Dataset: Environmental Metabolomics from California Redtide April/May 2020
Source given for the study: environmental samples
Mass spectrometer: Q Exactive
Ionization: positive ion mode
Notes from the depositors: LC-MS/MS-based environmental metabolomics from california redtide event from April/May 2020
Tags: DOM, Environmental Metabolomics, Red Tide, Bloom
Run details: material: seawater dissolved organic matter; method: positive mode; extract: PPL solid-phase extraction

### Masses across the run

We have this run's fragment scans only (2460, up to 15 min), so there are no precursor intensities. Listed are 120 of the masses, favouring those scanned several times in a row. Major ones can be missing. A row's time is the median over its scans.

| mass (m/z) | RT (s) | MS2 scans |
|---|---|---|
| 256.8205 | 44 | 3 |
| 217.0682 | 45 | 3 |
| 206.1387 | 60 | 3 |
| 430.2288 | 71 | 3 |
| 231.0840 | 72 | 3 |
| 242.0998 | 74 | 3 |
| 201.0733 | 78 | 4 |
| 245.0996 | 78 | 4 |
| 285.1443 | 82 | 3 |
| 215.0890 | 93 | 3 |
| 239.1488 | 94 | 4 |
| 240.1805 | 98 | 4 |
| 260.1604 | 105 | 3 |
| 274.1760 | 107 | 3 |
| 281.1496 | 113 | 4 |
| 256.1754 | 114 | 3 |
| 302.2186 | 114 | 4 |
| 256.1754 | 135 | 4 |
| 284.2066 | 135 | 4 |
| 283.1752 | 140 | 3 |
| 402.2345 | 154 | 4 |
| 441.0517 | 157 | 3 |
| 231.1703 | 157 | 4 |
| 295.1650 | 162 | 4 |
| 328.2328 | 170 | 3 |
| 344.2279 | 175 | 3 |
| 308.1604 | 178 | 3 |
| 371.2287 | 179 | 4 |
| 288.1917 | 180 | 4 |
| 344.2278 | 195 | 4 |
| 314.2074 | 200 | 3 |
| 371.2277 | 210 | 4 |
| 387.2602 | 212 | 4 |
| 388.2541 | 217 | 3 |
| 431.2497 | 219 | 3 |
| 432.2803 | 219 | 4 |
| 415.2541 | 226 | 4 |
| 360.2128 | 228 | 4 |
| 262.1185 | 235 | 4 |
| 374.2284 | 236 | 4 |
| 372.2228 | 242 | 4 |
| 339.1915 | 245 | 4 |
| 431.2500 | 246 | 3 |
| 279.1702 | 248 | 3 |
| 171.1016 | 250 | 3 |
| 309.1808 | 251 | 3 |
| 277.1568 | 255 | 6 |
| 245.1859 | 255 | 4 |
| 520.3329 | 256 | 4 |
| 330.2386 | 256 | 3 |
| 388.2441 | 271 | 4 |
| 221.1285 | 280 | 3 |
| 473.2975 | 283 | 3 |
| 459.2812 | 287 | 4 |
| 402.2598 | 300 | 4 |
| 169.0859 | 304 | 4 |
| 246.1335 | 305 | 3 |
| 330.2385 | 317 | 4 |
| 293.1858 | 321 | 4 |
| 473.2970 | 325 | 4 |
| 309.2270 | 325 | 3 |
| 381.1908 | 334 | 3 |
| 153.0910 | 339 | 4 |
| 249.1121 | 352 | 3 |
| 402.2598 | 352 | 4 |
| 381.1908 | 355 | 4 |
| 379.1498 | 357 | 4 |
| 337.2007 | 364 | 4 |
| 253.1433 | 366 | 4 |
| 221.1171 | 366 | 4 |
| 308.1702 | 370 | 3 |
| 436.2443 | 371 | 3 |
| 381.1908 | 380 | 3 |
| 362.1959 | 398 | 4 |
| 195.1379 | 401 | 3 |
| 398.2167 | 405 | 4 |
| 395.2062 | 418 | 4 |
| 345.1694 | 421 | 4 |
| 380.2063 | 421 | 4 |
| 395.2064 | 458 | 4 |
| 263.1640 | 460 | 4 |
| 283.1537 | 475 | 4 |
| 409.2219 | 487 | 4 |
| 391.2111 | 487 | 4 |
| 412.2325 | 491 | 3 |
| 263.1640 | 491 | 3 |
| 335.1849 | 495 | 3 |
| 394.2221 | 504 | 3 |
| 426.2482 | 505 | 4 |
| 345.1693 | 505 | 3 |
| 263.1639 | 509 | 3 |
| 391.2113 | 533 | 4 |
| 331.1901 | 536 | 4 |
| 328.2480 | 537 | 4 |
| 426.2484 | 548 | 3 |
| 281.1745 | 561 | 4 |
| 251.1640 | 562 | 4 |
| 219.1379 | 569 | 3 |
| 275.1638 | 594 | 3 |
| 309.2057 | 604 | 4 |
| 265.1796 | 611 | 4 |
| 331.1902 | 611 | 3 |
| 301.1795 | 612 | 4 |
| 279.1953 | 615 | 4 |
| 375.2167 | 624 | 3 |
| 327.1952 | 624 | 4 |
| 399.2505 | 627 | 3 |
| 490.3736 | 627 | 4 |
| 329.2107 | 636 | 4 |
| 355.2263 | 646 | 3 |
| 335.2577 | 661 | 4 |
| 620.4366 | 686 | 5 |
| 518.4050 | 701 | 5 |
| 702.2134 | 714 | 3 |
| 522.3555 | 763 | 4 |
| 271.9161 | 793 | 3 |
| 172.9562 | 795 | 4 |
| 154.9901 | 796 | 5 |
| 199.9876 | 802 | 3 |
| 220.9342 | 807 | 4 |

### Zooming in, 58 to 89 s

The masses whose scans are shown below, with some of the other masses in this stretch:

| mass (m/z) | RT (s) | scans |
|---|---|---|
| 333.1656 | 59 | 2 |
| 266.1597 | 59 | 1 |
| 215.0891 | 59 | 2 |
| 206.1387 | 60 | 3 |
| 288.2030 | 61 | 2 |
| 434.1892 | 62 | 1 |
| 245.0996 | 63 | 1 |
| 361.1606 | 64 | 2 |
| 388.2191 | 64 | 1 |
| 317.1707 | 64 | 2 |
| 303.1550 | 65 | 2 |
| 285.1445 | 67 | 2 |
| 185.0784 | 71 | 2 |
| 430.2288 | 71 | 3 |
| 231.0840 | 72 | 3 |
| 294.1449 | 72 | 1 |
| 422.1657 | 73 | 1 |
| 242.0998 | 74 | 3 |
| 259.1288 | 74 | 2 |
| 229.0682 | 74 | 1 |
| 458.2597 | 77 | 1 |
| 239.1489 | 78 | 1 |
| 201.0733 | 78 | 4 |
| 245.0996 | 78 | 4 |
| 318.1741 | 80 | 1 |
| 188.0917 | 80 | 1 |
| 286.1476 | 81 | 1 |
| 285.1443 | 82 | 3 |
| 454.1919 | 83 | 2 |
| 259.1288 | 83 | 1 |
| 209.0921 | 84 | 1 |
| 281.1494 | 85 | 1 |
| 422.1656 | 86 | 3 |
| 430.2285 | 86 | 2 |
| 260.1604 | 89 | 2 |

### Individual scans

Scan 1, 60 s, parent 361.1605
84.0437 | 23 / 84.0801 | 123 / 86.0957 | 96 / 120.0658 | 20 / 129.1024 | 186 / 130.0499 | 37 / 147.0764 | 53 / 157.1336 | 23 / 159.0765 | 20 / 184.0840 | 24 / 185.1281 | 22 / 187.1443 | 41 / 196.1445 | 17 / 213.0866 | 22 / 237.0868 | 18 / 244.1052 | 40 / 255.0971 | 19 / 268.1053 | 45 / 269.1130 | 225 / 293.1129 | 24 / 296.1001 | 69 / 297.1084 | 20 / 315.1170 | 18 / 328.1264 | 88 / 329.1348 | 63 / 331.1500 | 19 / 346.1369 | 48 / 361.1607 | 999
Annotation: Ion C15H25N2O8+, likely [M+H]+ of C15H24N2O8; structure open. Likely class: Carboxylic acids and derivatives.
Fragment ions:
  m/z 361.1607 C15H25N2O8+ (precursor)
  m/z 346.1369 C14H22N2O8+•
  m/z 331.1500 C14H23N2O7+
  m/z 329.1348 C14H21N2O7+
  m/z 328.1264 C14H20N2O7+•
  m/z 297.1084 C13H17N2O6+
  m/z 296.1001 C13H16N2O6+•
  m/z 293.1129 C14H17N2O5+
  m/z 269.1130 C12H17N2O5+
  m/z 268.1053 C12H16N2O5+•
  m/z 255.0971 C11H15N2O5+
  m/z 244.1052 C10H16N2O5+•
  m/z 213.0866 C9H13N2O4+
  m/z 187.1443 C9H19N2O2+
  m/z 185.1281 C9H17N2O2+
  m/z 184.0840 C8H12N2O3+•
  m/z 159.0765 C6H11N2O3+
  m/z 157.1336 C8H17N2O+
  m/z 147.0764 C5H11N2O3+
  m/z 130.0499 C5H8NO3+
  m/z 129.1024 C6H13N2O+
  m/z 120.0658 C4H10NO3+
  m/z 86.0957 C5H12N+
  m/z 84.0801 C5H10N+
  m/z 84.0437 C4H6NO+

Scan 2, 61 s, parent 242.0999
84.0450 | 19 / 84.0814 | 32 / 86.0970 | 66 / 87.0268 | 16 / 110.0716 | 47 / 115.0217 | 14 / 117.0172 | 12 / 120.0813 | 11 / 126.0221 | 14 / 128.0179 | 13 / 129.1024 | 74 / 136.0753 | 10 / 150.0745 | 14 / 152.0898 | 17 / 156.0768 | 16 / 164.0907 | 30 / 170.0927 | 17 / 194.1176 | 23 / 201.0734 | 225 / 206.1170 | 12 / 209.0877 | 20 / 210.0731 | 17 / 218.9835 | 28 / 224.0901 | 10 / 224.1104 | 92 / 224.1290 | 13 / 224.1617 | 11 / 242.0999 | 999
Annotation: Ion C9H17NNaO5+, likely [M+Na]+ of C9H17NO5; structure open. Likely class: Organooxygen compounds. Another ion of the same compound would help confirm this.
Fragment ions:
  m/z 242.0999 C9H17NNaO5+ (precursor)
  m/z 224.0901 C9H15NNaO4+
  m/z 210.0731 C8H13NNaO4+
  m/z 201.0734 C7H14NaO5+
  m/z 136.0753 C8H10NO+
  m/z 120.0813 C8H10N+
  m/z 86.0970 C5H12N+
  m/z 84.0814 C5H10N+
  m/z 84.0450 C4H6NO+

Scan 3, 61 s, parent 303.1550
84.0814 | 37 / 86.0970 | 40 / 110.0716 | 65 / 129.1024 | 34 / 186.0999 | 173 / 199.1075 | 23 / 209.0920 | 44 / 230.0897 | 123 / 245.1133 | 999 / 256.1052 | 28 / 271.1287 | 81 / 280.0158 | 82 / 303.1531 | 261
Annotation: Tentative composition C13H23N2O6+.
Fragment ions:
  m/z 303.1531 C13H23N2O6+ (precursor)
  m/z 271.1287 C12H19N2O5+
  m/z 245.1133 C10H17N2O5+
  m/z 230.0897 C9H14N2O5+•
  m/z 209.0920 C10H13N2O3+
Chance of each structure for C13H22N2O6 [M+H]+:
  0.45 Palythinol, COC1=C(NCC(=O)O)CC(O)(CO)CC1=NC(C)CO
  0.55 not listed

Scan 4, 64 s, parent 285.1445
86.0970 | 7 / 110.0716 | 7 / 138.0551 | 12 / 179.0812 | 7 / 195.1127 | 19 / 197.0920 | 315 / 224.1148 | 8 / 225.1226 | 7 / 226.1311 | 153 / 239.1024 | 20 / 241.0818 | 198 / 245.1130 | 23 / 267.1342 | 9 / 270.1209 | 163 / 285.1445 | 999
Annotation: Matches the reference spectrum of Palythene. Formula C13H20N2O5, ion [M+H]+, structure N(C=CC)C1=C(OC)C(=NCC(=O)O)CC(O)(CO)C1. The spectrum does not separate it from CCC=NC1=C(OC)C(=NCC(=O)O)CC(O)(CO)C1.
Fragment ions:
  m/z 285.1445 C13H21N2O5+ (precursor)
  m/z 270.1209 C12H18N2O5+•
  m/z 267.1342 C13H19N2O4+
  m/z 241.0818 C10H13N2O5+
  m/z 239.1024 C11H15N2O4+
  m/z 226.1311 C11H18N2O3+•
  m/z 197.0920 C9H13N2O3+
  m/z 195.1127 C10H15N2O2+
  m/z 179.0812 C9H11N2O2+
  m/z 138.0551 C7H8NO2+

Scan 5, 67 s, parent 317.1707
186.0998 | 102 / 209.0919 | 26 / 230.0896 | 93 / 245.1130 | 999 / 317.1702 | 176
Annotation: Ion C14H25N2O6+, likely [M+H]+ of C14H24N2O6; structure open. Likely class: Carboxylic acids and derivatives.
Fragment ions:
  m/z 317.1702 C14H25N2O6+ (precursor)
  m/z 245.1130 C10H17N2O5+

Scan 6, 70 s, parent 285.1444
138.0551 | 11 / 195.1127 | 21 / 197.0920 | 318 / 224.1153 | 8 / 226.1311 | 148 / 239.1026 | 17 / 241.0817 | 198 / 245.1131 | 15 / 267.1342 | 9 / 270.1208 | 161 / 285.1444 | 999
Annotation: Neutral formula C13H20N2O5 ([M+H]+); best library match Palythene, SMILES C1(OC)=C(NC=CC)CC(O)(CO)CC1=NCC(=O)O. Ambiguous: CCC=NC1=C(OC)C(=NCC(=O)O)CC(O)(CO)C1 fits too.
Fragment ions:
  m/z 285.1444 C13H21N2O5+ (precursor)
  m/z 270.1208 C12H18N2O5+•
  m/z 267.1342 C13H19N2O4+
  m/z 241.0817 C10H13N2O5+
  m/z 239.1026 C11H15N2O4+
  m/z 226.1311 C11H18N2O3+•
  m/z 197.0920 C9H13N2O3+
  m/z 195.1127 C10H15N2O2+
  m/z 138.0551 C7H8NO2+

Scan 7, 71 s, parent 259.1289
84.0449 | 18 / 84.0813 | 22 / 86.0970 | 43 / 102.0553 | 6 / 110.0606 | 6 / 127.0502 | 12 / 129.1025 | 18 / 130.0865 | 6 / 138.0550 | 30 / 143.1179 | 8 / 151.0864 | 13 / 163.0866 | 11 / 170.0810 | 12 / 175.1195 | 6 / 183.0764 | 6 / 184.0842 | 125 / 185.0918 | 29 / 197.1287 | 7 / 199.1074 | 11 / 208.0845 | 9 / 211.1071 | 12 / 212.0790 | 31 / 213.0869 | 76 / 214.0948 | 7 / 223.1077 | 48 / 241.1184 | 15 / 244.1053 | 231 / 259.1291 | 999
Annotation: Ion C11H19N2O5+, likely [M+H]+ of C11H18N2O5; structure open.
Fragment ions:
  m/z 259.1291 C11H19N2O5+ (precursor)
  m/z 244.1053 C10H16N2O5+•
  m/z 241.1184 C11H17N2O4+
  m/z 223.1077 C11H15N2O3+
  m/z 213.0869 C9H13N2O4+
  m/z 212.0790 C9H12N2O4+•
  m/z 211.1071 C10H15N2O3+
  m/z 199.1074 C9H15N2O3+
  m/z 185.0918 C8H13N2O3+
  m/z 184.0842 C8H12N2O3+•
  m/z 170.0810 C8H12NO3+
  m/z 163.0866 C9H11N2O+
  m/z 151.0864 C8H11N2O+
  m/z 138.0550 C7H8NO2+
  m/z 129.1025 C6H13N2O+
  m/z 127.0502 C5H7N2O2+
  m/z 86.0970 C5H12N+
  m/z 84.0813 C5H10N+
  m/z 84.0449 C4H6NO+
Chance of each structure for C11H18N2O5 [M+H]+:
  0.29 aplysiapalythine C, CN=C1CC(O)(CO)CC(NCC(=O)O)=C1OC
  0.06 COC1=C(NC=C(O)CO)CC(O)(CO)CC1=N (in silico)
  0.65 not listed

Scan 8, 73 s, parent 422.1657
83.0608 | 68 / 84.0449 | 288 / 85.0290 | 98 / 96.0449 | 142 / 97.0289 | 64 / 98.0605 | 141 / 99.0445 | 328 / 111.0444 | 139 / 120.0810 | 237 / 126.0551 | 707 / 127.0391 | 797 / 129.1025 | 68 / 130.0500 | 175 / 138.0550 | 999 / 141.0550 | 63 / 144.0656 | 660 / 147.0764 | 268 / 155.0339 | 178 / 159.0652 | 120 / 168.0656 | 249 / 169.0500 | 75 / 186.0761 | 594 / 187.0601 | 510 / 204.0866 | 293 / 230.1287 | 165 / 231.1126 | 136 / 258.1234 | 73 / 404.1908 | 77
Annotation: Ion formula C17H28NO11+; adduct and structure open. Likely class: Organooxygen compounds.
Fragment ions:
  m/z 204.0866 C8H14NO5+
  m/z 187.0601 C8H11O5+
  m/z 186.0761 C8H12NO4+
  m/z 169.0500 C8H9O4+
  m/z 168.0656 C8H10NO3+
  m/z 159.0652 C7H11O4+
  m/z 155.0339 C7H7O4+
  m/z 144.0656 C6H10NO3+
  m/z 141.0550 C7H9O3+
  m/z 138.0550 C7H8NO2+
  m/z 130.0500 C5H8NO3+
  m/z 127.0391 C6H7O3+
  m/z 126.0551 C6H8NO2+
  m/z 120.0810 C8H10N+
  m/z 111.0444 C6H7O2+
  m/z 99.0445 C5H7O2+
  m/z 98.0605 C5H8NO+
  m/z 97.0289 C5H5O2+
  m/z 96.0449 C5H6NO+
  m/z 85.0290 C4H5O2+
  m/z 84.0449 C4H6NO+

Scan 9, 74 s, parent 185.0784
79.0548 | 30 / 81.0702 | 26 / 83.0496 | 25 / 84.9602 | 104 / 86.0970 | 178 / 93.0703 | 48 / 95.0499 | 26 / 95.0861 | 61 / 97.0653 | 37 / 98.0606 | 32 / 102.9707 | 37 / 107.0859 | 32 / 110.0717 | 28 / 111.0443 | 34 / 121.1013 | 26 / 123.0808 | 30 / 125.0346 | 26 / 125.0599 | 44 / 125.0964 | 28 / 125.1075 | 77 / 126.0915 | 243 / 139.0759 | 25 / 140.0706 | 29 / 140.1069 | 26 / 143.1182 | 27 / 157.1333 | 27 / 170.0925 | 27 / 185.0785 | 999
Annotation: By mass alone: 140.0706 C7H10NO2+, 125.0346 C5H5N2O2+, 111.0443 C6H7O2+, 110.0717 C5H8N3+.

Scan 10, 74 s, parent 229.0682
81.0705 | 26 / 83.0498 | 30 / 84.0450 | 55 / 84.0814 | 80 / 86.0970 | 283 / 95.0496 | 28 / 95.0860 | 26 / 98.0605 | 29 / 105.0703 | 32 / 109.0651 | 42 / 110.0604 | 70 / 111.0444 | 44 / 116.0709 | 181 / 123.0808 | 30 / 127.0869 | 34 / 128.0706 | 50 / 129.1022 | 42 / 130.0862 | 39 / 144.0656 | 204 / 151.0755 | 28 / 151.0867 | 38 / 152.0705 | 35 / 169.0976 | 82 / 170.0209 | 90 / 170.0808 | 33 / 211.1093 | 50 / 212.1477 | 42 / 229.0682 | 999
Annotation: By mass alone: 152.0705 C8H10NO2+, 110.0604 C6H8NO+, 105.0703 C8H9+, 98.0605 C5H8NO+.

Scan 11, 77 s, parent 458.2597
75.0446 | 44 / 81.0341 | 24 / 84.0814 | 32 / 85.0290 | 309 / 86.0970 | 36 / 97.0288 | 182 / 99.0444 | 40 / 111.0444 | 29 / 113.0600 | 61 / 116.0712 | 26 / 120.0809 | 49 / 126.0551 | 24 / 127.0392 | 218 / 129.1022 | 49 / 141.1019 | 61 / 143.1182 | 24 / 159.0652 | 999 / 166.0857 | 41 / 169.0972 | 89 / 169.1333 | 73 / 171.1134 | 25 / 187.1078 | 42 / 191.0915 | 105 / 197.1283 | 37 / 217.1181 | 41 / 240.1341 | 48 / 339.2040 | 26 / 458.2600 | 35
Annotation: Ion C19H40NO11+, likely [M+NH4]+ of C19H36O11; structure open.
Fragment ions:
  m/z 458.2600 C19H40NO11+ (precursor)
  m/z 191.0915 C8H15O5+
  m/z 166.0857 C9H12NO2+
  m/z 159.0652 C7H11O4+
  m/z 127.0392 C6H7O3+
  m/z 113.0600 C6H9O2+
  m/z 99.0444 C5H7O2+
  m/z 97.0288 C5H5O2+
  m/z 85.0290 C4H5O2+
  m/z 75.0446 C3H7O2+

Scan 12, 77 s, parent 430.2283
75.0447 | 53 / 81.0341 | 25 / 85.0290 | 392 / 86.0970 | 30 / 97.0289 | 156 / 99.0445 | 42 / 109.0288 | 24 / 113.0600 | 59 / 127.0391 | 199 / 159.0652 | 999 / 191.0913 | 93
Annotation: Tentative composition C17H36NO11+.
Fragment ions:
  m/z 191.0913 C8H15O5+
  m/z 159.0652 C7H11O4+
  m/z 127.0391 C6H7O3+
  m/z 113.0600 C6H9O2+
  m/z 99.0445 C5H7O2+
  m/z 97.0289 C5H5O2+
  m/z 85.0290 C4H5O2+
  m/z 75.0447 C3H7O2+

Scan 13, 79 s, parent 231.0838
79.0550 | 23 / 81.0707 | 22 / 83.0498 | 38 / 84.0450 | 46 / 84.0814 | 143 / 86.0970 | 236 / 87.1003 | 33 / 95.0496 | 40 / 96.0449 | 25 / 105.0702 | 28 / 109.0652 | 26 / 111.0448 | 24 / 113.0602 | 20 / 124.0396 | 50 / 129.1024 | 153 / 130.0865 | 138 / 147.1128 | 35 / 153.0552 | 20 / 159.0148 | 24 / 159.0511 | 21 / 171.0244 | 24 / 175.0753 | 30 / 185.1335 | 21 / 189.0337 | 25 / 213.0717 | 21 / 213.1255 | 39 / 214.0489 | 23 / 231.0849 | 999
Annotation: By mass alone: 124.0396 C6H6NO2+, 105.0702 C8H9+, 96.0449 C5H6NO+, 95.0496 C6H7O+.

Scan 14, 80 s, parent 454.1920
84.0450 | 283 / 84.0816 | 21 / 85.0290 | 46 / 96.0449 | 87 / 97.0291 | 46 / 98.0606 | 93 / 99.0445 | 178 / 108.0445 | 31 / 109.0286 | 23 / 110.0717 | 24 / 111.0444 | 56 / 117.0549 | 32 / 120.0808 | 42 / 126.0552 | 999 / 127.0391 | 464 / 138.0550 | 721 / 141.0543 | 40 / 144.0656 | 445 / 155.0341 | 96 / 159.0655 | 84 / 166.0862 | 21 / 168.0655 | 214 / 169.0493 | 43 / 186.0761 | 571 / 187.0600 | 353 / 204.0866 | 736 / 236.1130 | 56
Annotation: Ion formula C18H32NO12+; adduct and structure open. Likely class: Organooxygen compounds.
Fragment ions:
  m/z 236.1130 C9H18NO6+
  m/z 204.0866 C8H14NO5+
  m/z 187.0600 C8H11O5+
  m/z 186.0761 C8H12NO4+
  m/z 169.0493 C8H9O4+
  m/z 168.0655 C8H10NO3+
  m/z 159.0655 C7H11O4+
  m/z 155.0341 C7H7O4+
  m/z 144.0656 C6H10NO3+
  m/z 141.0543 C7H9O3+
  m/z 138.0550 C7H8NO2+
  m/z 127.0391 C6H7O3+
  m/z 126.0552 C6H8NO2+
  m/z 120.0808 C8H10N+
  m/z 111.0444 C6H7O2+
  m/z 99.0445 C5H7O2+
  m/z 98.0606 C5H8NO+
  m/z 97.0291 C5H5O2+
  m/z 96.0449 C5H6NO+
  m/z 85.0290 C4H5O2+
  m/z 84.0450 C4H6NO+

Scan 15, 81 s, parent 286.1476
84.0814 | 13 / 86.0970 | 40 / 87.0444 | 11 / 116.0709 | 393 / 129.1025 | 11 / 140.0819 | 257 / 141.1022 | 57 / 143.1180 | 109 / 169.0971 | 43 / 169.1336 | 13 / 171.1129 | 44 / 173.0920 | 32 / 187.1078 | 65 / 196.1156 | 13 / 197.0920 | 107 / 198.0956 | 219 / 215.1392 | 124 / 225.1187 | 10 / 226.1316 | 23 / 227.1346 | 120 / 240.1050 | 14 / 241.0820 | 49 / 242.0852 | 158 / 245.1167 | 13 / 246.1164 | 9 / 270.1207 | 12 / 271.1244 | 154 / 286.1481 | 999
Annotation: Likely Palythene, CC=CNC1=C(OC)C(=NCC(=O)O)CC(O)(CO)C1 (C13H20N2O5, [M+H]+). Likely class: Carboxylic acids and derivatives. What was isolated is the M+1 isotope of that ion.

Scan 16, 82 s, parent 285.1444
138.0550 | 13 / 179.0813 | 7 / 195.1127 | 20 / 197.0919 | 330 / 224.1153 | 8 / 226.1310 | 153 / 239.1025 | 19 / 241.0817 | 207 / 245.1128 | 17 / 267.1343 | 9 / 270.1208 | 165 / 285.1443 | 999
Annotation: [M+H]+, C13H20N2O5, CC=CNC1=C(OC)C(=NCC(=O)O)CC(O)(CO)C1, Palythene [level 2] The isomer CCC=NC1=C(OC)C(=NCC(=O)O)CC(O)(CO)C1 fits about as well.
Fragment ions:
  m/z 285.1443 C13H21N2O5+ (precursor)
  m/z 270.1208 C12H18N2O5+•
  m/z 267.1343 C13H19N2O4+
  m/z 241.0817 C10H13N2O5+
  m/z 239.1025 C11H15N2O4+
  m/z 226.1310 C11H18N2O3+•
  m/z 197.0919 C9H13N2O3+
  m/z 195.1127 C10H15N2O2+
  m/z 179.0813 C9H11N2O2+
  m/z 138.0550 C7H8NO2+

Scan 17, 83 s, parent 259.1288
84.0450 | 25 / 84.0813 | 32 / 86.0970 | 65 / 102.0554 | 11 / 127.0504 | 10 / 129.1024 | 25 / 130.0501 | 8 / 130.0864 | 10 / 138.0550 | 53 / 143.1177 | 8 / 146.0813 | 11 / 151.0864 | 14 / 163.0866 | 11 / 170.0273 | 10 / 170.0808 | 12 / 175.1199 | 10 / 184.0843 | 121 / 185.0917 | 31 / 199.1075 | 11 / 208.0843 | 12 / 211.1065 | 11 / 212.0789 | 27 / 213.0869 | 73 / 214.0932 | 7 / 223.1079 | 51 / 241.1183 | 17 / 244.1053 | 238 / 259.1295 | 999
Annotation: Ion C11H19N2O5+, likely [M+H]+ of C11H18N2O5; structure open.
Fragment ions:
  m/z 259.1295 C11H19N2O5+ (precursor)
  m/z 244.1053 C10H16N2O5+•
  m/z 241.1183 C11H17N2O4+
  m/z 223.1079 C11H15N2O3+
  m/z 213.0869 C9H13N2O4+
  m/z 212.0789 C9H12N2O4+•
  m/z 199.1075 C9H15N2O3+
  m/z 185.0917 C8H13N2O3+
  m/z 184.0843 C8H12N2O3+•
  m/z 170.0808 C8H12NO3+
  m/z 163.0866 C9H11N2O+
  m/z 151.0864 C8H11N2O+
  m/z 146.0813 C6H12NO3+
  m/z 138.0550 C7H8NO2+
  m/z 130.0864 C6H12NO2+
  m/z 129.1024 C6H13N2O+
  m/z 127.0504 C5H7N2O2+
  m/z 102.0554 C4H8NO2+
  m/z 86.0970 C5H12N+
  m/z 84.0813 C5H10N+
  m/z 84.0450 C4H6NO+
Chance of each structure for C11H18N2O5 [M+H]+:
  0.29 aplysiapalythine C, CN=C1CC(O)(CO)CC(NCC(=O)O)=C1OC
  0.06 COC1=C(NC=C(O)CO)CC(O)(CO)CC1=N (in silico)
  0.65 not listed

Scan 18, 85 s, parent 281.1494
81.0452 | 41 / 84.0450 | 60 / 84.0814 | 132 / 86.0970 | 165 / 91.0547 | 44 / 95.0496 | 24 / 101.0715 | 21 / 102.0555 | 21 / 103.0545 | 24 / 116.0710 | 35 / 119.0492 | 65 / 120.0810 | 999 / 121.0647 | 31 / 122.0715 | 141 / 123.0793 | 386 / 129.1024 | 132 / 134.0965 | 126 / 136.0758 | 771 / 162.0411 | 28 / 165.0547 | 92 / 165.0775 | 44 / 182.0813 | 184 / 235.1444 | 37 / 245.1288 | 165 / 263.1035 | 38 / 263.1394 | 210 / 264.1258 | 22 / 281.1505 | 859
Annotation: Ion C14H21N2O4+, likely [M+H]+ of C14H20N2O4; structure open. Likely class: Carboxylic acids and derivatives.
Fragment ions:
  m/z 281.1505 C14H21N2O4+ (precursor)
  m/z 263.1394 C14H19N2O3+
  m/z 245.1288 C14H17N2O2+
  m/z 182.0813 C9H12NO3+
  m/z 165.0547 C9H9O3+
  m/z 136.0758 C8H10NO+
  m/z 134.0965 C9H12N+
  m/z 129.1024 C6H13N2O+
  m/z 120.0810 C8H10N+
  m/z 119.0492 C8H7O+
  m/z 91.0547 C7H7+
  m/z 86.0970 C5H12N+
  m/z 84.0814 C5H10N+
  m/z 84.0450 C4H6NO+
  m/z 81.0452 C4H5N2+
Chance of each structure for C14H20N2O4 [M+H]+:
  0.28 2-(5-aminopentanoylamino)-3-(4-hydroxyphenyl)propanoic acid, NCCCCC(=O)NC(Cc1ccc(O)cc1)C(=O)O
  0.05 Val-Tyr, CC(C)C(N)C(=O)NC(Cc1ccc(O)cc1)C(=O)O
  0.67 not listed

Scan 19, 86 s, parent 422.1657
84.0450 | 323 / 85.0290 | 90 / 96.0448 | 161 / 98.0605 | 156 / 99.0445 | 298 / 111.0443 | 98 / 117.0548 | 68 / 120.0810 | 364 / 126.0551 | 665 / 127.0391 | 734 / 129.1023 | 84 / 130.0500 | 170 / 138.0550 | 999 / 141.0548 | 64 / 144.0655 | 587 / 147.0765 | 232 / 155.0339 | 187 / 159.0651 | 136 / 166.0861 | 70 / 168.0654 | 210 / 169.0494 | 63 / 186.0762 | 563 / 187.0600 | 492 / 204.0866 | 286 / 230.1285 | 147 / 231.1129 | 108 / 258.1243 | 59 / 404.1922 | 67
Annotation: Ion formula C17H28NO11+; adduct and structure open. Likely class: Organooxygen compounds.
Fragment ions:
  m/z 204.0866 C8H14NO5+
  m/z 187.0600 C8H11O5+
  m/z 186.0762 C8H12NO4+
  m/z 169.0494 C8H9O4+
  m/z 168.0654 C8H10NO3+
  m/z 166.0861 C9H12NO2+
  m/z 159.0651 C7H11O4+
  m/z 155.0339 C7H7O4+
  m/z 144.0655 C6H10NO3+
  m/z 141.0548 C7H9O3+
  m/z 138.0550 C7H8NO2+
  m/z 130.0500 C5H8NO3+
  m/z 127.0391 C6H7O3+
  m/z 126.0551 C6H8NO2+
  m/z 120.0810 C8H10N+
  m/z 117.0548 C5H9O3+
  m/z 111.0443 C6H7O2+
  m/z 99.0445 C5H7O2+
  m/z 98.0605 C5H8NO+
  m/z 96.0448 C5H6NO+
  m/z 85.0290 C4H5O2+
  m/z 84.0450 C4H6NO+

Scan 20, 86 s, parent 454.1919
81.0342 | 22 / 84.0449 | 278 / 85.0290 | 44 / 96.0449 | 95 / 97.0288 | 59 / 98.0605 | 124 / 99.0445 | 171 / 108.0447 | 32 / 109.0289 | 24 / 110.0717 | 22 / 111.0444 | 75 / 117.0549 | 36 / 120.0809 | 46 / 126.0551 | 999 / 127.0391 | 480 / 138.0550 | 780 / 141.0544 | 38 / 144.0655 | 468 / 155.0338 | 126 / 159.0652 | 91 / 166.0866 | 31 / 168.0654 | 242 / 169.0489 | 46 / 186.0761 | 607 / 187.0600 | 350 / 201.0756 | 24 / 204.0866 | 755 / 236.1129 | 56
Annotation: Ion formula C18H32NO12+; adduct and structure open. Likely class: Organooxygen compounds.
Fragment ions:
  m/z 236.1129 C9H18NO6+
  m/z 204.0866 C8H14NO5+
  m/z 187.0600 C8H11O5+
  m/z 186.0761 C8H12NO4+
  m/z 169.0489 C8H9O4+
  m/z 168.0654 C8H10NO3+
  m/z 159.0652 C7H11O4+
  m/z 155.0338 C7H7O4+
  m/z 144.0655 C6H10NO3+
  m/z 138.0550 C7H8NO2+
  m/z 127.0391 C6H7O3+
  m/z 126.0551 C6H8NO2+
  m/z 120.0809 C8H10N+
  m/z 111.0444 C6H7O2+
  m/z 99.0445 C5H7O2+
  m/z 98.0605 C5H8NO+
  m/z 97.0288 C5H5O2+
  m/z 96.0449 C5H6NO+
  m/z 85.0290 C4H5O2+
  m/z 84.0449 C4H6NO+

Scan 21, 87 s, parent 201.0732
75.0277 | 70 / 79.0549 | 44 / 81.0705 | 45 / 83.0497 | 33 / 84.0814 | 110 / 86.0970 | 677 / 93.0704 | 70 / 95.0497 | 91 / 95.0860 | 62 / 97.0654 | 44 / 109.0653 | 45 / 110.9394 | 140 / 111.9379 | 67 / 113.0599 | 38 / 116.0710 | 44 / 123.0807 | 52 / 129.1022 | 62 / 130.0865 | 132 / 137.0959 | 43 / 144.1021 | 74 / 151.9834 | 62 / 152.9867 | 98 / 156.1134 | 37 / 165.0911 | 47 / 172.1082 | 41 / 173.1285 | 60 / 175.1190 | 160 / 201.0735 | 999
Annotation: No confident match or formula.

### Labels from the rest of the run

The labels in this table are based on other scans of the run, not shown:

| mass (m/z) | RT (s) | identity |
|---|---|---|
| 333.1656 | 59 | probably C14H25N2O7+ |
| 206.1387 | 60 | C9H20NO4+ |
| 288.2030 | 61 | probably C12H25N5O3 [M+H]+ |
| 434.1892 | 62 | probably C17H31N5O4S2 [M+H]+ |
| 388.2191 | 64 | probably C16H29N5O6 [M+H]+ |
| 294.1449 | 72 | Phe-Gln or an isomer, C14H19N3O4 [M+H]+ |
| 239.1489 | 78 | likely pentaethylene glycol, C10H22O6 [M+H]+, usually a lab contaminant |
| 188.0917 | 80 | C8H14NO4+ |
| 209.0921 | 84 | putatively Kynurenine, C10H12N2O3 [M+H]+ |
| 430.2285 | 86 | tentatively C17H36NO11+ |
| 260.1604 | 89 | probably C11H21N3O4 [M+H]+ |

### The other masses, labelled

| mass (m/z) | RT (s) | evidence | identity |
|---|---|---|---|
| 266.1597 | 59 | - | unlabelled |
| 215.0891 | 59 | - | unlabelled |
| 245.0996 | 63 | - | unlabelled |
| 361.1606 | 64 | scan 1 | probably C15H24N2O8 [M+H]+ |
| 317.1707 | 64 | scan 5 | probably C14H24N2O6 [M+H]+ |
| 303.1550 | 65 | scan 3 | tentatively C13H23N2O6+ |
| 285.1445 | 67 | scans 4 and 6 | putatively Palythene or an isomer, C13H20N2O5 [M+H]+ |
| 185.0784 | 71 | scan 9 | unlabelled |
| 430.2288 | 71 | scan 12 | tentatively C17H36NO11+ |
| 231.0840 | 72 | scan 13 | unlabelled |
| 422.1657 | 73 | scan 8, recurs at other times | C17H28NO11+ (perhaps background, or a peak's tail) |
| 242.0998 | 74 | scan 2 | probably C9H17NO5 [M+Na]+ |
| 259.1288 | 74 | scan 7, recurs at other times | probably C11H18N2O5 [M+H]+ (perhaps background, or a peak's tail) |
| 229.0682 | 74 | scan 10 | unlabelled |
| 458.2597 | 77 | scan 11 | probably C19H36O11 [M+NH4]+ |
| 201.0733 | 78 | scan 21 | unlabelled |
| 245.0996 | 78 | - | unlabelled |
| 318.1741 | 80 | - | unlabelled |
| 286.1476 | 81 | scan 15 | perhaps an isotope peak of C13H21N2O5+ |
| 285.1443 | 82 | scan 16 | putatively Palythene or an isomer, C13H20N2O5 [M+H]+ |
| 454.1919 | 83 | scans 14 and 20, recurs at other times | C18H32NO12+ (perhaps background, or a peak's tail) |
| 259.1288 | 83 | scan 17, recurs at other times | probably C11H18N2O5 [M+H]+ (perhaps background, or a peak's tail) |
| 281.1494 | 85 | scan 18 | probably C14H20N2O4 [M+H]+ |
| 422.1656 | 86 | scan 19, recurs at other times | C17H28NO11+ (perhaps background, or a peak's tail) |